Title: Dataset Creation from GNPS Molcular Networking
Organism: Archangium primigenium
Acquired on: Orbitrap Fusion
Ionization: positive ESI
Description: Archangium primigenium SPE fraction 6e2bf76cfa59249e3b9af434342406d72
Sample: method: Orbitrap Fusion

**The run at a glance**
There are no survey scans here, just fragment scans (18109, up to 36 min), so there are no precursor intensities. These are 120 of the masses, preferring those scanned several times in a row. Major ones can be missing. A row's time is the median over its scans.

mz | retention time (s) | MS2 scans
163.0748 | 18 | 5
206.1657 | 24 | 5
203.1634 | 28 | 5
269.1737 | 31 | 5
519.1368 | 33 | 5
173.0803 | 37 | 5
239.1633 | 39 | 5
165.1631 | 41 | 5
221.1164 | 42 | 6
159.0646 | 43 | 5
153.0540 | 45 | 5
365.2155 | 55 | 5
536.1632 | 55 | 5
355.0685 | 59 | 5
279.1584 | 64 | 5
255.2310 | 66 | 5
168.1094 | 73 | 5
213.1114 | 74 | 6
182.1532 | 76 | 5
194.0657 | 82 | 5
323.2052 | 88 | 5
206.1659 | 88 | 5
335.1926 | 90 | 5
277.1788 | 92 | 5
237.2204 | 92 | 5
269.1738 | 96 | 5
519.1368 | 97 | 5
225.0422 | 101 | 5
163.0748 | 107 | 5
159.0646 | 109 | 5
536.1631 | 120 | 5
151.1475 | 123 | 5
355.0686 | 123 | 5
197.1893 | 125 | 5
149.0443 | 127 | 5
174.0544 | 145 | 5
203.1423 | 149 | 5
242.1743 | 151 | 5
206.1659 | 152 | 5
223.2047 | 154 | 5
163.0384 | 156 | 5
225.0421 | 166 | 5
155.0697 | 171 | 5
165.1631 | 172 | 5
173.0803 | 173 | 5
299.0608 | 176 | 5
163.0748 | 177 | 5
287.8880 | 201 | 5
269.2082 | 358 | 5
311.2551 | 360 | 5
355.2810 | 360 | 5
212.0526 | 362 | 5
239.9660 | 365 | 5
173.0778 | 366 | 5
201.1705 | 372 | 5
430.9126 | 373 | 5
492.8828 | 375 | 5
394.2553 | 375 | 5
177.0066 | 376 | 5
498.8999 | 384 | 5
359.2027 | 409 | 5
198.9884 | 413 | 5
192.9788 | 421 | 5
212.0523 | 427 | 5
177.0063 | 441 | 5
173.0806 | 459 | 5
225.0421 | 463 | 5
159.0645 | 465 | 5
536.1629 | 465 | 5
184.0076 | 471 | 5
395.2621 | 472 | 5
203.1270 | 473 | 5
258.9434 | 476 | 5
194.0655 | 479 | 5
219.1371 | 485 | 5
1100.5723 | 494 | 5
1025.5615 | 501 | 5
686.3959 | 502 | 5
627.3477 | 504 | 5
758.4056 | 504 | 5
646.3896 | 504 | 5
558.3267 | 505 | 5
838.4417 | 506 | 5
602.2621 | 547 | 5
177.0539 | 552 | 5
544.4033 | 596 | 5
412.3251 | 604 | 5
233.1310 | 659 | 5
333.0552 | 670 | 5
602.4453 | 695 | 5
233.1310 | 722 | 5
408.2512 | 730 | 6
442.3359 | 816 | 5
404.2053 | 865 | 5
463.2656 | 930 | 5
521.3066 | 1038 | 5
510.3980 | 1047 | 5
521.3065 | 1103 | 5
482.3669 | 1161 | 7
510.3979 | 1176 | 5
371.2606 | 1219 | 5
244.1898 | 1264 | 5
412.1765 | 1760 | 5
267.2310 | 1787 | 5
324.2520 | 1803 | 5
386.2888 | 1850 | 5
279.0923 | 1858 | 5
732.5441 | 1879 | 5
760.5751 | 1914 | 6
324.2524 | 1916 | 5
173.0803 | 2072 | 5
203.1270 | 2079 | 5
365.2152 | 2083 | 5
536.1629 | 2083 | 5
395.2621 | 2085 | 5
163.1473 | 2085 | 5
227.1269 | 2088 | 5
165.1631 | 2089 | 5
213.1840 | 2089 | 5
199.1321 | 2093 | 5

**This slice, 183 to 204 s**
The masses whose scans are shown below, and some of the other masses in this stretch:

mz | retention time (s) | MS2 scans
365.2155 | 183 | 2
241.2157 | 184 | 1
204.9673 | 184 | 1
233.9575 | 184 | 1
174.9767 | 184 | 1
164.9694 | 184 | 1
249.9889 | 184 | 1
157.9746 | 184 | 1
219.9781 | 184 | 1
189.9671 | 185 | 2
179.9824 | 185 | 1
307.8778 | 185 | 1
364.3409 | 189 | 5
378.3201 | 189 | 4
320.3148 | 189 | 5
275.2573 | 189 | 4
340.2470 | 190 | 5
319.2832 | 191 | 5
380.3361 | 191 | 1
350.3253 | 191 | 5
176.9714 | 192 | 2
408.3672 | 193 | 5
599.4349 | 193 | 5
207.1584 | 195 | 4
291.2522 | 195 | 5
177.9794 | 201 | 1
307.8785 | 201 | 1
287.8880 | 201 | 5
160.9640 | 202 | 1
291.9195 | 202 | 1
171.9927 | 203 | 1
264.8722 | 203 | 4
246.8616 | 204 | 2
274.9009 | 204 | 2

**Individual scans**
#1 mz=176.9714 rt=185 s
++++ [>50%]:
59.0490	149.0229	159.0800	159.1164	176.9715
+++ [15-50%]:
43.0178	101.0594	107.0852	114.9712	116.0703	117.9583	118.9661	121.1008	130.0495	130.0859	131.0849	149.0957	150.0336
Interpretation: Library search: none. No confident formula.

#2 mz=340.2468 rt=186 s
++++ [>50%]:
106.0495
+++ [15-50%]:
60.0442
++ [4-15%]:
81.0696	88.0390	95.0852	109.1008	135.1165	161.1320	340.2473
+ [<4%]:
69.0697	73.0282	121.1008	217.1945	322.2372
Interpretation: Level 3: related to the [M+H-H2O]+ ion of 3-hydroxylauroyl serine, CCCCCCCCCC(O)CC(=O)NC(CO)C(=O)O, with +C4H6 (+54.0470 Da). Ion formula C19H34NO4+. The link is tentative.
Assigned peaks: 60.0442: C2H6NO+; 69.0697: C5H9+; 81.0696: C6H9+; 88.0390: C3H6NO2+; 95.0852: C7H11+; 106.0495: C3H8NO3+; 109.1008: C8H13+; 121.1008: C9H13+; 135.1165: C10H15+; 161.1320: C12H17+; 217.1945: C16H25+; 322.2372: C19H32NO3+ (H2O lost); 340.2473: C19H34NO4+ precursor

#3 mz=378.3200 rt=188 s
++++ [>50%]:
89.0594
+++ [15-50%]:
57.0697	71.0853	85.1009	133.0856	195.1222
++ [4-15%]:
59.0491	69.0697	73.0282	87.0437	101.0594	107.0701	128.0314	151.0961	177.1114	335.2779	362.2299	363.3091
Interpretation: The ion is C20H44NO5+. Class: Organooxygen compounds.
Assigned peaks: 57.0697: C4H9+; 59.0491: C3H7O+; 69.0697: C5H9+; 71.0853: C5H11+; 73.0282: C3H5O2+; 85.1009: C6H13+; 87.0437: C4H7O2+; 101.0594: C5H9O2+; 107.0701: C4H11O3+; 151.0961: C6H15O4+; 195.1222: C8H19O5+; 335.2779: C18H39O5+ (C2H5N lost)

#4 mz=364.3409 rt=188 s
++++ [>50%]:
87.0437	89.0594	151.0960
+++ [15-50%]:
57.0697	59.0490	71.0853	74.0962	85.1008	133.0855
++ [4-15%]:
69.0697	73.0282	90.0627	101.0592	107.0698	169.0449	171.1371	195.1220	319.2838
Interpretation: Best ion formula, uncertain: C20H46NO4+.
Assigned peaks: 57.0697: C4H9+; 59.0490: C3H7O+; 69.0697: C5H9+; 71.0853: C5H11+; 73.0282: C3H5O2+; 85.1008: C6H13+; 87.0437: C4H7O2+; 101.0592: C5H9O2+; 107.0698: C4H11O3+; 151.0960: C6H15O4+; 171.1371: C10H19O2+; 319.2838: C18H39O4+ (C2H7N lost)

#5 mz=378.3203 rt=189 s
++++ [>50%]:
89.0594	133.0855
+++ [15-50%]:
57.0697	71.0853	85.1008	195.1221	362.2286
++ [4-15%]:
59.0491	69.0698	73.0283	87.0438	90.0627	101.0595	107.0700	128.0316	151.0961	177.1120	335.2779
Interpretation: The ion is C20H44NO5+. Class: Organooxygen compounds.
Assigned peaks: 57.0697: C4H9+; 59.0491: C3H7O+; 69.0698: C5H9+; 71.0853: C5H11+; 73.0283: C3H5O2+; 85.1008: C6H13+; 87.0438: C4H7O2+; 101.0595: C5H9O2+; 107.0700: C4H11O3+; 151.0961: C6H15O4+; 195.1221: C8H19O5+; 335.2779: C18H39O5+ (C2H5N lost)

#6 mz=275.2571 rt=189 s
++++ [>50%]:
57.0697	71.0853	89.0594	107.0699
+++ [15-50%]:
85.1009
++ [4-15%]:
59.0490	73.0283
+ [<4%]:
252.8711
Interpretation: Likely 2-(2-dodecoxyethoxy)ethanol, CCCCCCCCCCCCOCCOCCO or a close isomer (C16H34O3, [M+H]+). Class: Organooxygen compounds.
Assigned peaks: 57.0697: C4H9+; 59.0490: C3H7O+; 71.0853: C5H11+; 73.0283: C3H5O2+; 85.1009: C6H13+; 107.0699: C4H11O3+

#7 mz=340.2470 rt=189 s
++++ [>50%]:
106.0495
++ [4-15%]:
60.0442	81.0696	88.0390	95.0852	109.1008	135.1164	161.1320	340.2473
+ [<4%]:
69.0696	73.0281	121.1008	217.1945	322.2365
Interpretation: Level 3: related to the [M+H-H2O]+ ion of 3-hydroxylauroyl serine, CCCCCCCCCC(O)CC(=O)NC(CO)C(=O)O, with +C4H6 (+54.0470 Da). That gives C19H34NO4+. The formula is firmer than the structure.
Assigned peaks: 60.0442: C2H6NO+; 69.0696: C5H9+; 81.0696: C6H9+; 88.0390: C3H6NO2+; 95.0852: C7H11+; 106.0495: C3H8NO3+; 109.1008: C8H13+; 121.1008: C9H13+; 135.1164: C10H15+; 161.1320: C12H17+; 217.1945: C16H25+; 322.2365: C19H32NO3+ (H2O lost); 340.2473: C19H34NO4+ precursor

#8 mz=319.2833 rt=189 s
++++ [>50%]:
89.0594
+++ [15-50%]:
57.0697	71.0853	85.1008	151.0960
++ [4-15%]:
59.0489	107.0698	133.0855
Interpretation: Level 2: Triethylene Glycol Monododecyl Ether | C18H38O4 | [M+H]+ | CCCCCCCCCCCCOCCOCCOCCO Chain, branch and double-bond positions are not determined.
Assigned peaks: 57.0697: C4H9+; 71.0853: C5H11+; 85.1008: C6H13+; 107.0698: C4H11O3+; 151.0960: C6H15O4+

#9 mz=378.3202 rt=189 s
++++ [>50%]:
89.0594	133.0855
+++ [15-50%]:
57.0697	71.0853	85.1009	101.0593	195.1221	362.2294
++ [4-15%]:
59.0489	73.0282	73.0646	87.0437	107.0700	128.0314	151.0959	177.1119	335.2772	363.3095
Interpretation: The ion is C20H44NO5+. Class: Organooxygen compounds.
Assigned peaks: 57.0697: C4H9+; 59.0489: C3H7O+; 71.0853: C5H11+; 73.0282: C3H5O2+; 73.0646: C4H9O+; 85.1009: C6H13+; 87.0437: C4H7O2+; 101.0593: C5H9O2+; 107.0700: C4H11O3+; 151.0959: C6H15O4+; 195.1221: C8H19O5+; 335.2772: C18H39O5+ (C2H5N lost)

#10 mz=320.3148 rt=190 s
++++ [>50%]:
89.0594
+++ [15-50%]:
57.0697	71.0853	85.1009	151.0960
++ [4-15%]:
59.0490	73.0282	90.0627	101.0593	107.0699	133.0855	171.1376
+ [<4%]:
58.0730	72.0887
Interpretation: Best ion formula, uncertain: C18H42NO3+.
Chance of each structure for C18H38O3 [M+NH4]+: 2-(2-tetradecoxyethoxy)ethanol, CCCCCCCCCCCCCCOCCOCCO, p=0.23; other, p=0.77
Assigned peaks: 57.0697: C4H9+; 59.0490: C3H7O+; 71.0853: C5H11+; 73.0282: C3H5O2+; 85.1009: C6H13+; 101.0593: C5H9O2+; 107.0699: C4H11O3+; 171.1376: C10H19O2+

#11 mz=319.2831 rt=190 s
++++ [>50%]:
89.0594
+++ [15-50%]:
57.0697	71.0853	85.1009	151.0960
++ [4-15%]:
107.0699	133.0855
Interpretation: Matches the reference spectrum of Triethylene Glycol Monododecyl Ether. Formula C18H38O4, ion [M+H]+, structure CCCCCCCCCCCCOCCOCCOCCO. The spectrum does not place double bonds or branches.
Assigned peaks: 57.0697: C4H9+; 71.0853: C5H11+; 85.1009: C6H13+; 107.0699: C4H11O3+; 151.0960: C6H15O4+

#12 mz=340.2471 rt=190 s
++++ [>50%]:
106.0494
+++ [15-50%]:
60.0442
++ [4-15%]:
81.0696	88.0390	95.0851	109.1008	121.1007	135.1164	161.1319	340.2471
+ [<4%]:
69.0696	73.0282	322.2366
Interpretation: Level 3: related to the [M+H-H2O]+ ion of 3-hydroxylauroyl serine, CCCCCCCCCC(O)CC(=O)NC(CO)C(=O)O, with +C4H6 (+54.0470 Da). Ion formula C19H34NO4+. The formula is firmer than the structure.
Assigned peaks: 60.0442: C2H6NO+; 69.0696: C5H9+; 81.0696: C6H9+; 88.0390: C3H6NO2+; 95.0851: C7H11+; 106.0494: C3H8NO3+; 109.1008: C8H13+; 121.1007: C9H13+; 135.1164: C10H15+; 161.1319: C12H17+; 322.2366: C19H32NO3+ (H2O lost); 340.2471: C19H34NO4+ precursor

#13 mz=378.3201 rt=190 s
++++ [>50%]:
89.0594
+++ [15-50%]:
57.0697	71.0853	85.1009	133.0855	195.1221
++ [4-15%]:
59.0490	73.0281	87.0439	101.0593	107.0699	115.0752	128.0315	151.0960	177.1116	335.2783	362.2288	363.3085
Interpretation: The ion is C20H44NO5+. Class: Organooxygen compounds.
Assigned peaks: 57.0697: C4H9+; 59.0490: C3H7O+; 71.0853: C5H11+; 73.0281: C3H5O2+; 85.1009: C6H13+; 87.0439: C4H7O2+; 101.0593: C5H9O2+; 107.0699: C4H11O3+; 115.0752: C6H11O2+; 151.0960: C6H15O4+; 195.1221: C8H19O5+; 335.2783: C18H39O5+ (C2H5N lost)

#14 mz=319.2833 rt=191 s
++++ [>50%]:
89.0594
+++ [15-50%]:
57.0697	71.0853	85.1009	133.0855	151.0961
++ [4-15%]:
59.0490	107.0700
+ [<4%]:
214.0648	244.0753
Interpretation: [M+H]+ of Triethylene Glycol Monododecyl Ether (C18H38O4); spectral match. CCCCCCCCCCCCOCCOCCOCCO Chain isomers are possible.
Assigned peaks: 57.0697: C4H9+; 71.0853: C5H11+; 85.1009: C6H13+; 107.0700: C4H11O3+; 151.0961: C6H15O4+

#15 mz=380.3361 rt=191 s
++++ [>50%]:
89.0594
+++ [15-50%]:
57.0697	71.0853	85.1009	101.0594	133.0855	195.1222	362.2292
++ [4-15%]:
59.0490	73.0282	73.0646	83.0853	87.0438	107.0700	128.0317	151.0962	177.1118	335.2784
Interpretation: Likely 3,6,9,12-Tetraoxatetracosan-1-ol, CCCCCCCCCCCCOCCOCCOCCOCCO or a close isomer (C20H42O5, [M+NH4]+). Class: Organooxygen compounds.
Assigned peaks: 57.0697: C4H9+; 59.0490: C3H7O+; 71.0853: C5H11+; 73.0282: C3H5O2+; 73.0646: C4H9O+; 83.0853: C6H11+; 85.1009: C6H13+; 87.0438: C4H7O2+; 101.0594: C5H9O2+; 107.0700: C4H11O3+; 151.0962: C6H15O4+; 195.1222: C8H19O5+; 335.2784: C18H39O5+ (C2H7N lost)

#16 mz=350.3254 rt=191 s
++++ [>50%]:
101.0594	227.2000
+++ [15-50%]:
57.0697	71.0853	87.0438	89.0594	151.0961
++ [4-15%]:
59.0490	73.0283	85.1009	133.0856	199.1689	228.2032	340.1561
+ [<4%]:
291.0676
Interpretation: C19H44NO4+; most likely C19H40O4 as [M+NH4]+. No structure assigned. Class: Organooxygen compounds.
Chance of each structure for C19H40O4 [M+NH4]+: 2-[2-(2-tridecoxyethoxy)ethoxy]ethanol, CCCCCCCCCCCCCOCCOCCOCCO, p=0.45; 2-[2-[2-(11-methyldodecoxy)ethoxy]ethoxy]ethanol, CC(C)CCCCCCCCCCOCCOCCOCCO, p=0.05; other, p=0.50
Assigned peaks: 57.0697: C4H9+; 59.0490: C3H7O+; 71.0853: C5H11+; 73.0283: C3H5O2+; 85.1009: C6H13+; 87.0438: C4H7O2+; 101.0594: C5H9O2+; 151.0961: C6H15O4+

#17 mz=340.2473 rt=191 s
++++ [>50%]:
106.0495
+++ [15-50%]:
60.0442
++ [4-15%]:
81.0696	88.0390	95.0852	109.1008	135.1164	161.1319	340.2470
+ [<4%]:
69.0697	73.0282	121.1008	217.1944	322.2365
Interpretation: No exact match. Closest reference: 3-hydroxylauroyl serine, CCCCCCCCCC(O)CC(=O)NC(CO)C(=O)O ([M+H-H2O]+ 286.2013), shifted by +54.0470 (+C4H6). Ion formula C19H34NO4+. Treat the relationship as a lead only.
Assigned peaks: 60.0442: C2H6NO+; 69.0697: C5H9+; 81.0696: C6H9+; 88.0390: C3H6NO2+; 95.0852: C7H11+; 106.0495: C3H8NO3+; 109.1008: C8H13+; 121.1008: C9H13+; 135.1164: C10H15+; 161.1319: C12H17+; 217.1944: C16H25+; 322.2365: C19H32NO3+ (H2O lost); 340.2470: C19H34NO4+ precursor

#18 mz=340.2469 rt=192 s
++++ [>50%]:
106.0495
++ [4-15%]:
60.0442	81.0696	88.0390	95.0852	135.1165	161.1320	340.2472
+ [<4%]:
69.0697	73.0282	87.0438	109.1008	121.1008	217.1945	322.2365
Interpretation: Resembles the [M+H-H2O]+ spectrum of 3-hydroxylauroyl serine (CCCCCCCCCC(O)CC(=O)NC(CO)C(=O)O, m/z 286.2013); the precursor differs by +C4H6. That gives C19H34NO4+. The scaffold is a hypothesis.
Assigned peaks: 60.0442: C2H6NO+; 69.0697: C5H9+; 81.0696: C6H9+; 88.0390: C3H6NO2+; 95.0852: C7H11+; 106.0495: C3H8NO3+; 109.1008: C8H13+; 121.1008: C9H13+; 135.1165: C10H15+; 161.1320: C12H17+; 217.1945: C16H25+; 322.2365: C19H32NO3+ (H2O lost); 340.2472: C19H34NO4+ precursor

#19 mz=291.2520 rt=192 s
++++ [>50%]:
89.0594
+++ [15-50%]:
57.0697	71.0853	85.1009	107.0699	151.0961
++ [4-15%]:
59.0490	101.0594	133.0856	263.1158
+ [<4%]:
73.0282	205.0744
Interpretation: [M+H]+ of C16H34O4; a weak lead is 2-[2-(2-decoxyethoxy)ethoxy]ethanol, CCCCCCCCCCOCCOCCOCCO or something close to it. Class: Organooxygen compounds.
Assigned peaks: 57.0697: C4H9+; 59.0490: C3H7O+; 71.0853: C5H11+; 85.1009: C6H13+; 101.0594: C5H9O2+; 107.0699: C4H11O3+; 151.0961: C6H15O4+

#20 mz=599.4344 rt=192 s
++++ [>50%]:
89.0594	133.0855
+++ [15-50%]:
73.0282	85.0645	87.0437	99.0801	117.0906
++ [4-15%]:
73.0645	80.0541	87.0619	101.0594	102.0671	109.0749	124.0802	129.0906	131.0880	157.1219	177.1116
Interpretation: Best ion formula, uncertain: C30H63O11+.
Assigned peaks: 73.0282: C3H5O2+; 73.0645: C4H9O+; 85.0645: C5H9O+; 87.0437: C4H7O2+; 89.0594: C4H9O2+; 99.0801: C6H11O+; 101.0594: C5H9O2+; 117.0906: C6H13O2+; 129.0906: C7H13O2+; 157.1219: C9H17O2+; 177.1116: C8H17O4+

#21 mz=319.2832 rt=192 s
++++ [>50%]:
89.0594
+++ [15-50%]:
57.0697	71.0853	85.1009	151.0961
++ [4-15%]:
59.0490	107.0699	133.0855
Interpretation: Level 2: Triethylene Glycol Monododecyl Ether | C18H38O4 | [M+H]+ | C(O)COCCOCCOCCCCCCCCCCCC Chain, branch and double-bond positions are not determined.
Assigned peaks: 57.0697: C4H9+; 71.0853: C5H11+; 85.1009: C6H13+; 107.0699: C4H11O3+; 151.0961: C6H15O4+

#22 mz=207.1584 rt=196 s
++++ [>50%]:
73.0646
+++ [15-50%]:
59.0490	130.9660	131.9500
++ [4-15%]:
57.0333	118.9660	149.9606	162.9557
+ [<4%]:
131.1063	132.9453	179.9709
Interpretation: C10H23O4+; most likely C10H22O4 as [M+H]+. No structure assigned. Class: Organooxygen compounds.
Chance of each structure for C10H22O4 [M+H]+: COCC(C)OCC(C)OCC(C)O, p=0.37; 2-[2-(2-methoxypropoxy)propoxy]propan-1-ol, COC(C)COC(C)COC(C)CO, p=0.07; 1-[2-(2-methoxypropoxy)propoxy]propan-2-ol, COC(C)COC(C)COCC(C)O, p=0.05; other, p=0.51
Assigned peaks: 57.0333: C3H5O+; 59.0490: C3H7O+; 73.0646: C4H9O+

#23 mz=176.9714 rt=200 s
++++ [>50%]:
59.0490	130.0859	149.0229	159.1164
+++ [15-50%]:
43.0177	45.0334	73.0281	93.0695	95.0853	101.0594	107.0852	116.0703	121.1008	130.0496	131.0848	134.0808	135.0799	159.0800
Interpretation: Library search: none. No confident formula.

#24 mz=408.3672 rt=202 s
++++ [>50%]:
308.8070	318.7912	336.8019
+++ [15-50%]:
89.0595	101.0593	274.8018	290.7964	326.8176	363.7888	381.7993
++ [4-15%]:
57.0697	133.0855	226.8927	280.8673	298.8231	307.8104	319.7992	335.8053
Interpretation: The ion is C22H50NO5+. This scan alone may not settle the call. Much of the strong signal is not assigned to this ion.

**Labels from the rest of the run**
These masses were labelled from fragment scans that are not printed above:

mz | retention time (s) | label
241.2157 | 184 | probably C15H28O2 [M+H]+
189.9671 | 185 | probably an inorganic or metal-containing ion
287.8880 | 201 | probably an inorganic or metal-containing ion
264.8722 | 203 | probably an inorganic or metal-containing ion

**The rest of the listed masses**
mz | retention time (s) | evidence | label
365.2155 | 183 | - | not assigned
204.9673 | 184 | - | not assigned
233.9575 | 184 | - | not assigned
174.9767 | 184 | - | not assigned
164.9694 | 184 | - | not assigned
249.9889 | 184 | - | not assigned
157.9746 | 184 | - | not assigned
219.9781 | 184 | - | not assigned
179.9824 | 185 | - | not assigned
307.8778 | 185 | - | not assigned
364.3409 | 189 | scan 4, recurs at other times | tentatively C20H46NO4+ (perhaps background, or a peak's tail)
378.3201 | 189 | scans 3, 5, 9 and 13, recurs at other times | C20H44NO5+ (perhaps background, or a peak's tail)
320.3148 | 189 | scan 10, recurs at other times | tentatively C18H42NO3+ (perhaps background, or a peak's tail)
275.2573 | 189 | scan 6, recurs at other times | likely 2-(2-dodecoxyethoxy)ethanol or an isomer, C16H34O3 [M+H]+, usually a lab contaminant (perhaps background, or a peak's tail)
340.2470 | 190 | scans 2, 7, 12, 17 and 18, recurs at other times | C19H34NO4+ (perhaps background, or a peak's tail)
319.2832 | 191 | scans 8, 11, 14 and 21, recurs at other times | putatively Triethylene Glycol Monododecyl Ether or an isomer, C18H38O4 [M+H]+, usually a lab contaminant (perhaps background, or a peak's tail)
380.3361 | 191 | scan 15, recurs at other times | likely 3,6,9,12-Tetraoxatetracosan-1-ol or an isomer, C20H42O5 [M+NH4]+, usually a lab contaminant (perhaps background, or a peak's tail)
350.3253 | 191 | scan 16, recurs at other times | probably C19H40O4 [M+NH4]+ (perhaps background, or a peak's tail)
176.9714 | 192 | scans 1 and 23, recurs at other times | not assigned (perhaps background, or a peak's tail)
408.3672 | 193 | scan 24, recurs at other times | probably C22H50NO5+ (the spectrum may be mixed) (perhaps background, or a peak's tail)
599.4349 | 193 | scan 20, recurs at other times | tentatively C30H63O11+ (perhaps background, or a peak's tail)
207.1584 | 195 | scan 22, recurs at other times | probably C10H22O4 [M+H]+ (perhaps background, or a peak's tail)
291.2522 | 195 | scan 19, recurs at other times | tentatively 2-[2-(2-decoxyethoxy)ethoxy]ethanol or an isomer, C16H34O4 [M+H]+, usually a lab contaminant (perhaps background, or a peak's tail)
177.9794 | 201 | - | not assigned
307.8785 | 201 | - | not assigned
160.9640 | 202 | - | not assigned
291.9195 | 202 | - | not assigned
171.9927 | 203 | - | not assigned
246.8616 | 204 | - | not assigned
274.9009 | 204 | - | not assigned